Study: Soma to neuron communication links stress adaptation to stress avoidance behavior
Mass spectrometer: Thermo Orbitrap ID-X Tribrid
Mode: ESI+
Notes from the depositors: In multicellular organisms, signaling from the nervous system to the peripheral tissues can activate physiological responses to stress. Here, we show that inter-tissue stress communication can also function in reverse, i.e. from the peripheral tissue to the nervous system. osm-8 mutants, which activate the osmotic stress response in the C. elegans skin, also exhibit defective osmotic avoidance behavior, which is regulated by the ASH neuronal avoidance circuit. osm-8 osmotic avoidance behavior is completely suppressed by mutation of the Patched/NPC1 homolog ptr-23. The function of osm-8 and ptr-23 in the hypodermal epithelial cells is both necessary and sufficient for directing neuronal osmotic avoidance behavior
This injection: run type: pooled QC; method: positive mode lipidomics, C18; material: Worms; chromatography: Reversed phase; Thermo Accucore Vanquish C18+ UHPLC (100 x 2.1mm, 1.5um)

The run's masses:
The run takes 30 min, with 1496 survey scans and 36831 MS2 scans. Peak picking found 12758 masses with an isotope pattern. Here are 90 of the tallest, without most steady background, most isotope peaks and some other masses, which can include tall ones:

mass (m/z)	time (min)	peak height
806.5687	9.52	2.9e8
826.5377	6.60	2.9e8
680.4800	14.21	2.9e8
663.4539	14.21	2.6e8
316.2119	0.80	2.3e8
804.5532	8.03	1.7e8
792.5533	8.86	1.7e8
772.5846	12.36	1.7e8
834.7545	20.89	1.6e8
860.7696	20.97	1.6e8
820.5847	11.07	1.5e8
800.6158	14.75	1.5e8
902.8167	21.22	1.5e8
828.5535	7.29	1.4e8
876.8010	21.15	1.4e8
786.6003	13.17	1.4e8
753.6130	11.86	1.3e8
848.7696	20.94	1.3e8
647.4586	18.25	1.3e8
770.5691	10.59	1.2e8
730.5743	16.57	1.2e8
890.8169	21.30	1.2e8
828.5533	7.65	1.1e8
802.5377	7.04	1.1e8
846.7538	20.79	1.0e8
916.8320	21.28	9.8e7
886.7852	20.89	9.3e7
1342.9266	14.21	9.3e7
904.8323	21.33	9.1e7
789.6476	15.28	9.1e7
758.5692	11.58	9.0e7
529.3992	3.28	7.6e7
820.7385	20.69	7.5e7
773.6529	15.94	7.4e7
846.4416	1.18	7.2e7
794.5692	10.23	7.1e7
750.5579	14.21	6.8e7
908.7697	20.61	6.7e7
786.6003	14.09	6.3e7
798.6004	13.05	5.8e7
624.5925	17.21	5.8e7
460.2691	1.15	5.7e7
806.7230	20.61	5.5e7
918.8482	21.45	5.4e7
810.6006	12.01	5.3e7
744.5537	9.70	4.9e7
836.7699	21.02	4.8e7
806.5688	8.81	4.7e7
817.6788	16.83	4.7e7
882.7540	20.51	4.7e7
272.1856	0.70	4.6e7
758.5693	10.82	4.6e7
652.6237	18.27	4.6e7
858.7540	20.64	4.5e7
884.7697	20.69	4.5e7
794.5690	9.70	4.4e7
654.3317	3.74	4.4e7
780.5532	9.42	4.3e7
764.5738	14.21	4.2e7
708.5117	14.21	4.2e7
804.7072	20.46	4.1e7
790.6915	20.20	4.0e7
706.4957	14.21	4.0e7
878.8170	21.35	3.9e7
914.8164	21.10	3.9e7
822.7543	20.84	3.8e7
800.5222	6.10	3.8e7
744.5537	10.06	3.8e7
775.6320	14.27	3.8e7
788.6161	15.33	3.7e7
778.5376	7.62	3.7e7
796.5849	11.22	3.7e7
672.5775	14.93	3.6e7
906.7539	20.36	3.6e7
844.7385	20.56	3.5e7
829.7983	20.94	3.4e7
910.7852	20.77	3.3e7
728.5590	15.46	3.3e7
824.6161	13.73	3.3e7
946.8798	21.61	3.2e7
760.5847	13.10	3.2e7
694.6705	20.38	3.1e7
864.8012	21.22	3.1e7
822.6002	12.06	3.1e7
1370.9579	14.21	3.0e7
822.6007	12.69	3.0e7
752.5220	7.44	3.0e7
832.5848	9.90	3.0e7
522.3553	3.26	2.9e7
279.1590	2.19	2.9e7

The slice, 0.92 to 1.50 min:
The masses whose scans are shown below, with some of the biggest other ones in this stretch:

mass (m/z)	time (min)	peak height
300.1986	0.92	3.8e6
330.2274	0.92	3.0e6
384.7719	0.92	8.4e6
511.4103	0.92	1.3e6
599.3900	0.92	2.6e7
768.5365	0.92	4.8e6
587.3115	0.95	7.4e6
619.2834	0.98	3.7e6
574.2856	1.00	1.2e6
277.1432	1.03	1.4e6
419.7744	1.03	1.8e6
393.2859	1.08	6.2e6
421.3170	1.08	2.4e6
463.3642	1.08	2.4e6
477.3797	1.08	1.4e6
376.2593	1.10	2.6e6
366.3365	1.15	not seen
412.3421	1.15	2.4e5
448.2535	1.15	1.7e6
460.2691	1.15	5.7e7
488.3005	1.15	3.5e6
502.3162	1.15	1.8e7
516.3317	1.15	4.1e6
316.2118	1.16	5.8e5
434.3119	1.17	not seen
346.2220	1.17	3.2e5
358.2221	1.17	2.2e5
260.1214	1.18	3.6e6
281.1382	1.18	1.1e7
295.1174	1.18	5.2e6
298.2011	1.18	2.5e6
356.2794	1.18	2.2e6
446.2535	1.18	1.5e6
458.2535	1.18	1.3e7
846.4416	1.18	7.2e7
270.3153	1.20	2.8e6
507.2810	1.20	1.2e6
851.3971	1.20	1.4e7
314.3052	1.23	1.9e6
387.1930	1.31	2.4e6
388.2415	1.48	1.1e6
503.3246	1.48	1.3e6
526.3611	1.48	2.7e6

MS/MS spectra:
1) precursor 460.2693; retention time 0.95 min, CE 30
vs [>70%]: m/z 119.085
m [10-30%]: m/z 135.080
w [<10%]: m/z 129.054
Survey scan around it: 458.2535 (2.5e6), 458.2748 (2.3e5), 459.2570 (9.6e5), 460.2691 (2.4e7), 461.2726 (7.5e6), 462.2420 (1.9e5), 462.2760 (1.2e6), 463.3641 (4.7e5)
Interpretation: Precursor ion composition C26H38NO6+; no structure assigned.
Annotated peaks: 135.080 C9H11O+; 129.054 C6H9O3+; 119.085 C9H11+

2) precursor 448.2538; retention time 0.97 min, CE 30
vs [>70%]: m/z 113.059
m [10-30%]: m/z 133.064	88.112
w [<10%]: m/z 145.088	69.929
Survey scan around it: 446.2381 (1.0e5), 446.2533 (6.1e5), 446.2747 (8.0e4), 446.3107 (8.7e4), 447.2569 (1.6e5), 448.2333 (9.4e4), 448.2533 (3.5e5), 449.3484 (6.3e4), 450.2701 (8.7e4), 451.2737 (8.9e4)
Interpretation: Ion formula C21H38NO9+; adduct and structure open. This ion alone may not settle the call. (p = 0.90).
Annotated peaks: 133.064 C9H9O+; 113.059 C6H9O2+; 88.112 C5H14N+

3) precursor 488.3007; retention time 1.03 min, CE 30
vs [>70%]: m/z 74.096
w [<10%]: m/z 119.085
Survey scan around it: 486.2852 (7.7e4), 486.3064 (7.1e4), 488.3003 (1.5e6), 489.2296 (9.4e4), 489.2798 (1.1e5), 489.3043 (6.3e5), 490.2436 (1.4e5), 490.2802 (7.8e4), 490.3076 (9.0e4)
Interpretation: Best ion formula, uncertain: C28H42NO6+. A better scan would help confirm this. (p = 0.79).
Annotated peaks: 119.085 C9H11+; 74.096 C4H12N+

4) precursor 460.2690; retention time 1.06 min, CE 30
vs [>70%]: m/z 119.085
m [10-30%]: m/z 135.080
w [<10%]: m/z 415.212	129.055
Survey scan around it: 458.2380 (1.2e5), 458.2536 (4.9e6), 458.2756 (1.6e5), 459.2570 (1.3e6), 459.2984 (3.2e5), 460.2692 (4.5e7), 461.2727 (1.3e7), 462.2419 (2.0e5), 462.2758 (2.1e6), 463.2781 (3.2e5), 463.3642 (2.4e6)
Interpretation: Level 4: C26H38NO6+.
Annotated peaks: 415.212 C24H31O6+; 135.080 C9H11O+; 129.055 C6H9O3+; 119.085 C9H11+

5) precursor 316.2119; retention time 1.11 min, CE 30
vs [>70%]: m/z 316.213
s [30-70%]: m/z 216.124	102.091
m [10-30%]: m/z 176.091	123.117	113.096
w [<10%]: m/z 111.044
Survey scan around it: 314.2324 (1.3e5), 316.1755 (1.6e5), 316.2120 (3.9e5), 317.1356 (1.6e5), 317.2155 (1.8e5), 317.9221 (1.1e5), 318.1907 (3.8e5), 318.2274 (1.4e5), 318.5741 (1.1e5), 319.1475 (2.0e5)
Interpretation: Fragments with one fitting formula: 123.117 C9H15+, 113.096 C7H13O+, 111.044 C6H7O2+, 102.091 C5H12NO+.

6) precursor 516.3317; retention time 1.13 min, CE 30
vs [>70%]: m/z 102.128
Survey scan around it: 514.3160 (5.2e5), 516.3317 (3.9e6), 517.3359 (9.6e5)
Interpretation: The ion is best explained as C30H46NO6+.
Annotated peaks: 102.128 C6H16N+

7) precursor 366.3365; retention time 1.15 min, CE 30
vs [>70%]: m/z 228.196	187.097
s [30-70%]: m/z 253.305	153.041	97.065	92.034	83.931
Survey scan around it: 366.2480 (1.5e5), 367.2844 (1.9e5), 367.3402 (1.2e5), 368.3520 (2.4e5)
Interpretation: Best ion formula, uncertain: C23H44NO2+. A better scan would help confirm this. Some main peaks are unassigned, so the spectrum may be mixed.

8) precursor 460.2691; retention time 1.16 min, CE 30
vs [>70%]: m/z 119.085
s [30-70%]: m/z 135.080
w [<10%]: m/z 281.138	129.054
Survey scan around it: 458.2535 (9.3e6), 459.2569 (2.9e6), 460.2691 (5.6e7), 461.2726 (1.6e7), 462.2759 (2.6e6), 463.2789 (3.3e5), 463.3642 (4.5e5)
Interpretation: Formula only (level 4): ion C26H38NO6+; adduct uncertain.
Annotated peaks: 281.138 C15H21O5+; 135.080 C9H11O+; 129.054 C6H9O3+; 119.085 C9H11+

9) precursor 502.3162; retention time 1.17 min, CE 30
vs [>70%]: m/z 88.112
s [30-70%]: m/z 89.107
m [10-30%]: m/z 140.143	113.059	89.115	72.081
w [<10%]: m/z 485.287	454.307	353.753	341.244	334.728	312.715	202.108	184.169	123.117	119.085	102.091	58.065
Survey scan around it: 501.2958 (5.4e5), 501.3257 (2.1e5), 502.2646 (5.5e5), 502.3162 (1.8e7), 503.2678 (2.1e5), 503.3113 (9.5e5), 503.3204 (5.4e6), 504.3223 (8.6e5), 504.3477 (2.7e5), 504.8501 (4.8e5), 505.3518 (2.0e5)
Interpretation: Fragments with one fitting formula: 140.143 C9H18N+, 123.117 C9H15+, 119.085 C9H11+, 113.059 C6H9O2+, 102.091 C5H12NO+, 89.107 C4H13N2+, 88.112 C5H14N+, 72.081 C4H10N+.

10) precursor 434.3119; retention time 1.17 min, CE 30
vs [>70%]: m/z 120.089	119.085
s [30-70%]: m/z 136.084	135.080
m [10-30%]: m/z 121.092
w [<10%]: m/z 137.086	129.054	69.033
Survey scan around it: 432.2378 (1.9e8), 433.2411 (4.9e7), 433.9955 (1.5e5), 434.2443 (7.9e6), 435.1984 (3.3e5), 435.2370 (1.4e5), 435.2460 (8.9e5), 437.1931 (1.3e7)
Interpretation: Fragments with one fitting formula: 135.080 C9H11O+, 129.054 C6H9O3+, 119.085 C9H11+, 69.033 C4H5O+.

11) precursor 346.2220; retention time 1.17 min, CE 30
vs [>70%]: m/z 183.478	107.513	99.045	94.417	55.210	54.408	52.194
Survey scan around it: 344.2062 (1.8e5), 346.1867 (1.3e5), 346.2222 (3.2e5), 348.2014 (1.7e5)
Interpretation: Best ion formula, uncertain: C17H32NO6+. A better scan would help confirm this. Some main peaks are unassigned, so the spectrum may be mixed.

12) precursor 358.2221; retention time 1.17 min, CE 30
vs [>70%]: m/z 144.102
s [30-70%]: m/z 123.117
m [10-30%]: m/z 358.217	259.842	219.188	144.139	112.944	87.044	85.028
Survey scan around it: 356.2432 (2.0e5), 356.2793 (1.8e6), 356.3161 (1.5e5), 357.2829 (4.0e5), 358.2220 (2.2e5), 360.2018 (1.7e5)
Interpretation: Best ion formula, uncertain: C18H32NO6+. (p = 0.55). Likely class: Fatty Acyls.
Annotated peaks: 144.139 C8H18NO+; 144.102 C7H14NO2+; 123.117 C9H15+; 87.044 C4H7O2+; 85.028 C4H5O2+

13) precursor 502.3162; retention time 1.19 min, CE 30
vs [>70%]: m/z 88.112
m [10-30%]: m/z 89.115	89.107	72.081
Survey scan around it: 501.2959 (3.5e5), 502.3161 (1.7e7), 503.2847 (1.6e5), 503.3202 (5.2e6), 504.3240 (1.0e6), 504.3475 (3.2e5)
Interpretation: Fragments with one fitting formula: 89.107 C4H13N2+, 88.112 C5H14N+, 72.081 C4H10N+.

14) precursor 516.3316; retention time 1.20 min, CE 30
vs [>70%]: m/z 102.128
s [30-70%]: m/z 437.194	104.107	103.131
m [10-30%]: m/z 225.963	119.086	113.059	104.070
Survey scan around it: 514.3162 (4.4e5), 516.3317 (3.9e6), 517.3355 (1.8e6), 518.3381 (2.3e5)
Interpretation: Fragments with one fitting formula: 113.059 C6H9O2+, 104.107 C5H14NO+, 104.070 C4H10NO2+, 102.128 C6H16N+. Commonly read as 104.107 (choline), though other structures fit.

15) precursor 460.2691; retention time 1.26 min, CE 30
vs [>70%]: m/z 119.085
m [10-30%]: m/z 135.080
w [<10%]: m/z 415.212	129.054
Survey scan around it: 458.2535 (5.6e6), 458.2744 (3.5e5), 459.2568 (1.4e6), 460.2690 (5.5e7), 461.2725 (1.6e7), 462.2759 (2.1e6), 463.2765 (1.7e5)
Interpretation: Formula only (level 4): ion C26H38NO6+; adduct uncertain.
Annotated peaks: 415.212 C24H31O6+; 135.080 C9H11O+; 129.054 C6H9O3+; 119.085 C9H11+

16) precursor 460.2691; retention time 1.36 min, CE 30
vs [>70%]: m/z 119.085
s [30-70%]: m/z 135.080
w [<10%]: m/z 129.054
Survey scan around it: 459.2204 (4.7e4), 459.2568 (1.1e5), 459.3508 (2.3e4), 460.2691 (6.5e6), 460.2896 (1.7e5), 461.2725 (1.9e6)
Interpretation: Formula only (level 4): ion C26H38NO6+; adduct uncertain.
Annotated peaks: 135.080 C9H11O+; 129.054 C6H9O3+; 119.085 C9H11+

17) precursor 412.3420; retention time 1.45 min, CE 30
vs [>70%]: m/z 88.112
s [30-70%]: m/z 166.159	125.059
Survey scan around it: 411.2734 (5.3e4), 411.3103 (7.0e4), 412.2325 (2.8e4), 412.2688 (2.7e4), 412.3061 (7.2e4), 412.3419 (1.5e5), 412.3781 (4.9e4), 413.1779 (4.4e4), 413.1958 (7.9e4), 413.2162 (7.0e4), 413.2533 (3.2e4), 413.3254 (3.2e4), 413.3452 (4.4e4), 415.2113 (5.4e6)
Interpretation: Ion formula C24H46NO4+; adduct and structure open. (p = 0.92).
Annotated peaks: 166.159 C11H20N+; 125.059 C7H9O2+; 88.112 C5H14N+

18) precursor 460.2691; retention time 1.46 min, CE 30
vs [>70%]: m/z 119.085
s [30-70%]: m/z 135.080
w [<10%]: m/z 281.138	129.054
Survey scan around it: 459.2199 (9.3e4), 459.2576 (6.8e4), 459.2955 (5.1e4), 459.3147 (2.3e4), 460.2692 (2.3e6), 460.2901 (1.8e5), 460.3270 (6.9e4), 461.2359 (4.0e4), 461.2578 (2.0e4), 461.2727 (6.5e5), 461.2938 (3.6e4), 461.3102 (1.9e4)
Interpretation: Formula only (level 4): ion C26H38NO6+; adduct uncertain.
Annotated peaks: 281.138 C15H21O5+; 135.080 C9H11O+; 129.054 C6H9O3+; 119.085 C9H11+

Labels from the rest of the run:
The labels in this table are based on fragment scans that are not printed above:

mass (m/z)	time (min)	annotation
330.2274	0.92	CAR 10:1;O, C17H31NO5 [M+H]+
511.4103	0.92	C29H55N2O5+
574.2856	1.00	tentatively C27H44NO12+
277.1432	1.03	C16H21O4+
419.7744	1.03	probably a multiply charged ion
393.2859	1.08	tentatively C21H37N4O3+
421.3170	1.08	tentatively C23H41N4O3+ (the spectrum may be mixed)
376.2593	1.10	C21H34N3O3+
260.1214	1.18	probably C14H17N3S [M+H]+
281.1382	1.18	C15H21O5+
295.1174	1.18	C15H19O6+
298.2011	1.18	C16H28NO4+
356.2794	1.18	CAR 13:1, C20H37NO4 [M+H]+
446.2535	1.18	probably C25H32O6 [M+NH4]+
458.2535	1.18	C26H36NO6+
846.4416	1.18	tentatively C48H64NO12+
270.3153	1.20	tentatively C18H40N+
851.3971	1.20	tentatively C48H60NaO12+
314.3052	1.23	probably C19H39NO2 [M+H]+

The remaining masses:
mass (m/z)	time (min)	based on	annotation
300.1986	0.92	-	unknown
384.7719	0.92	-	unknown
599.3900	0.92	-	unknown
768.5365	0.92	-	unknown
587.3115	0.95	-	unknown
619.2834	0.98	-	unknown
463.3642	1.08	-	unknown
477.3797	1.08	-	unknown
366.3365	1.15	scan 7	tentatively C23H44NO2+ (the spectrum may be mixed) (not in the survey scan, so doubtful)
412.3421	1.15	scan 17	C24H46NO4+
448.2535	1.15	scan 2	probably C21H38NO9+
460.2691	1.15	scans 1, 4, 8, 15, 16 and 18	C26H38NO6+
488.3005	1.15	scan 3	tentatively C28H42NO6+
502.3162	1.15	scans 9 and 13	unknown
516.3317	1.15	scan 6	C30H46NO6+
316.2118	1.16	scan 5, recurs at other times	unknown (perhaps background, or a peak's tail)
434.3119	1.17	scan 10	unknown
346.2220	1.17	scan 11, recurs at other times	tentatively C17H32NO6+ (the spectrum may be mixed) (perhaps background, or a peak's tail)
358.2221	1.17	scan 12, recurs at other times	tentatively C18H32NO6+ (perhaps background, or a peak's tail)
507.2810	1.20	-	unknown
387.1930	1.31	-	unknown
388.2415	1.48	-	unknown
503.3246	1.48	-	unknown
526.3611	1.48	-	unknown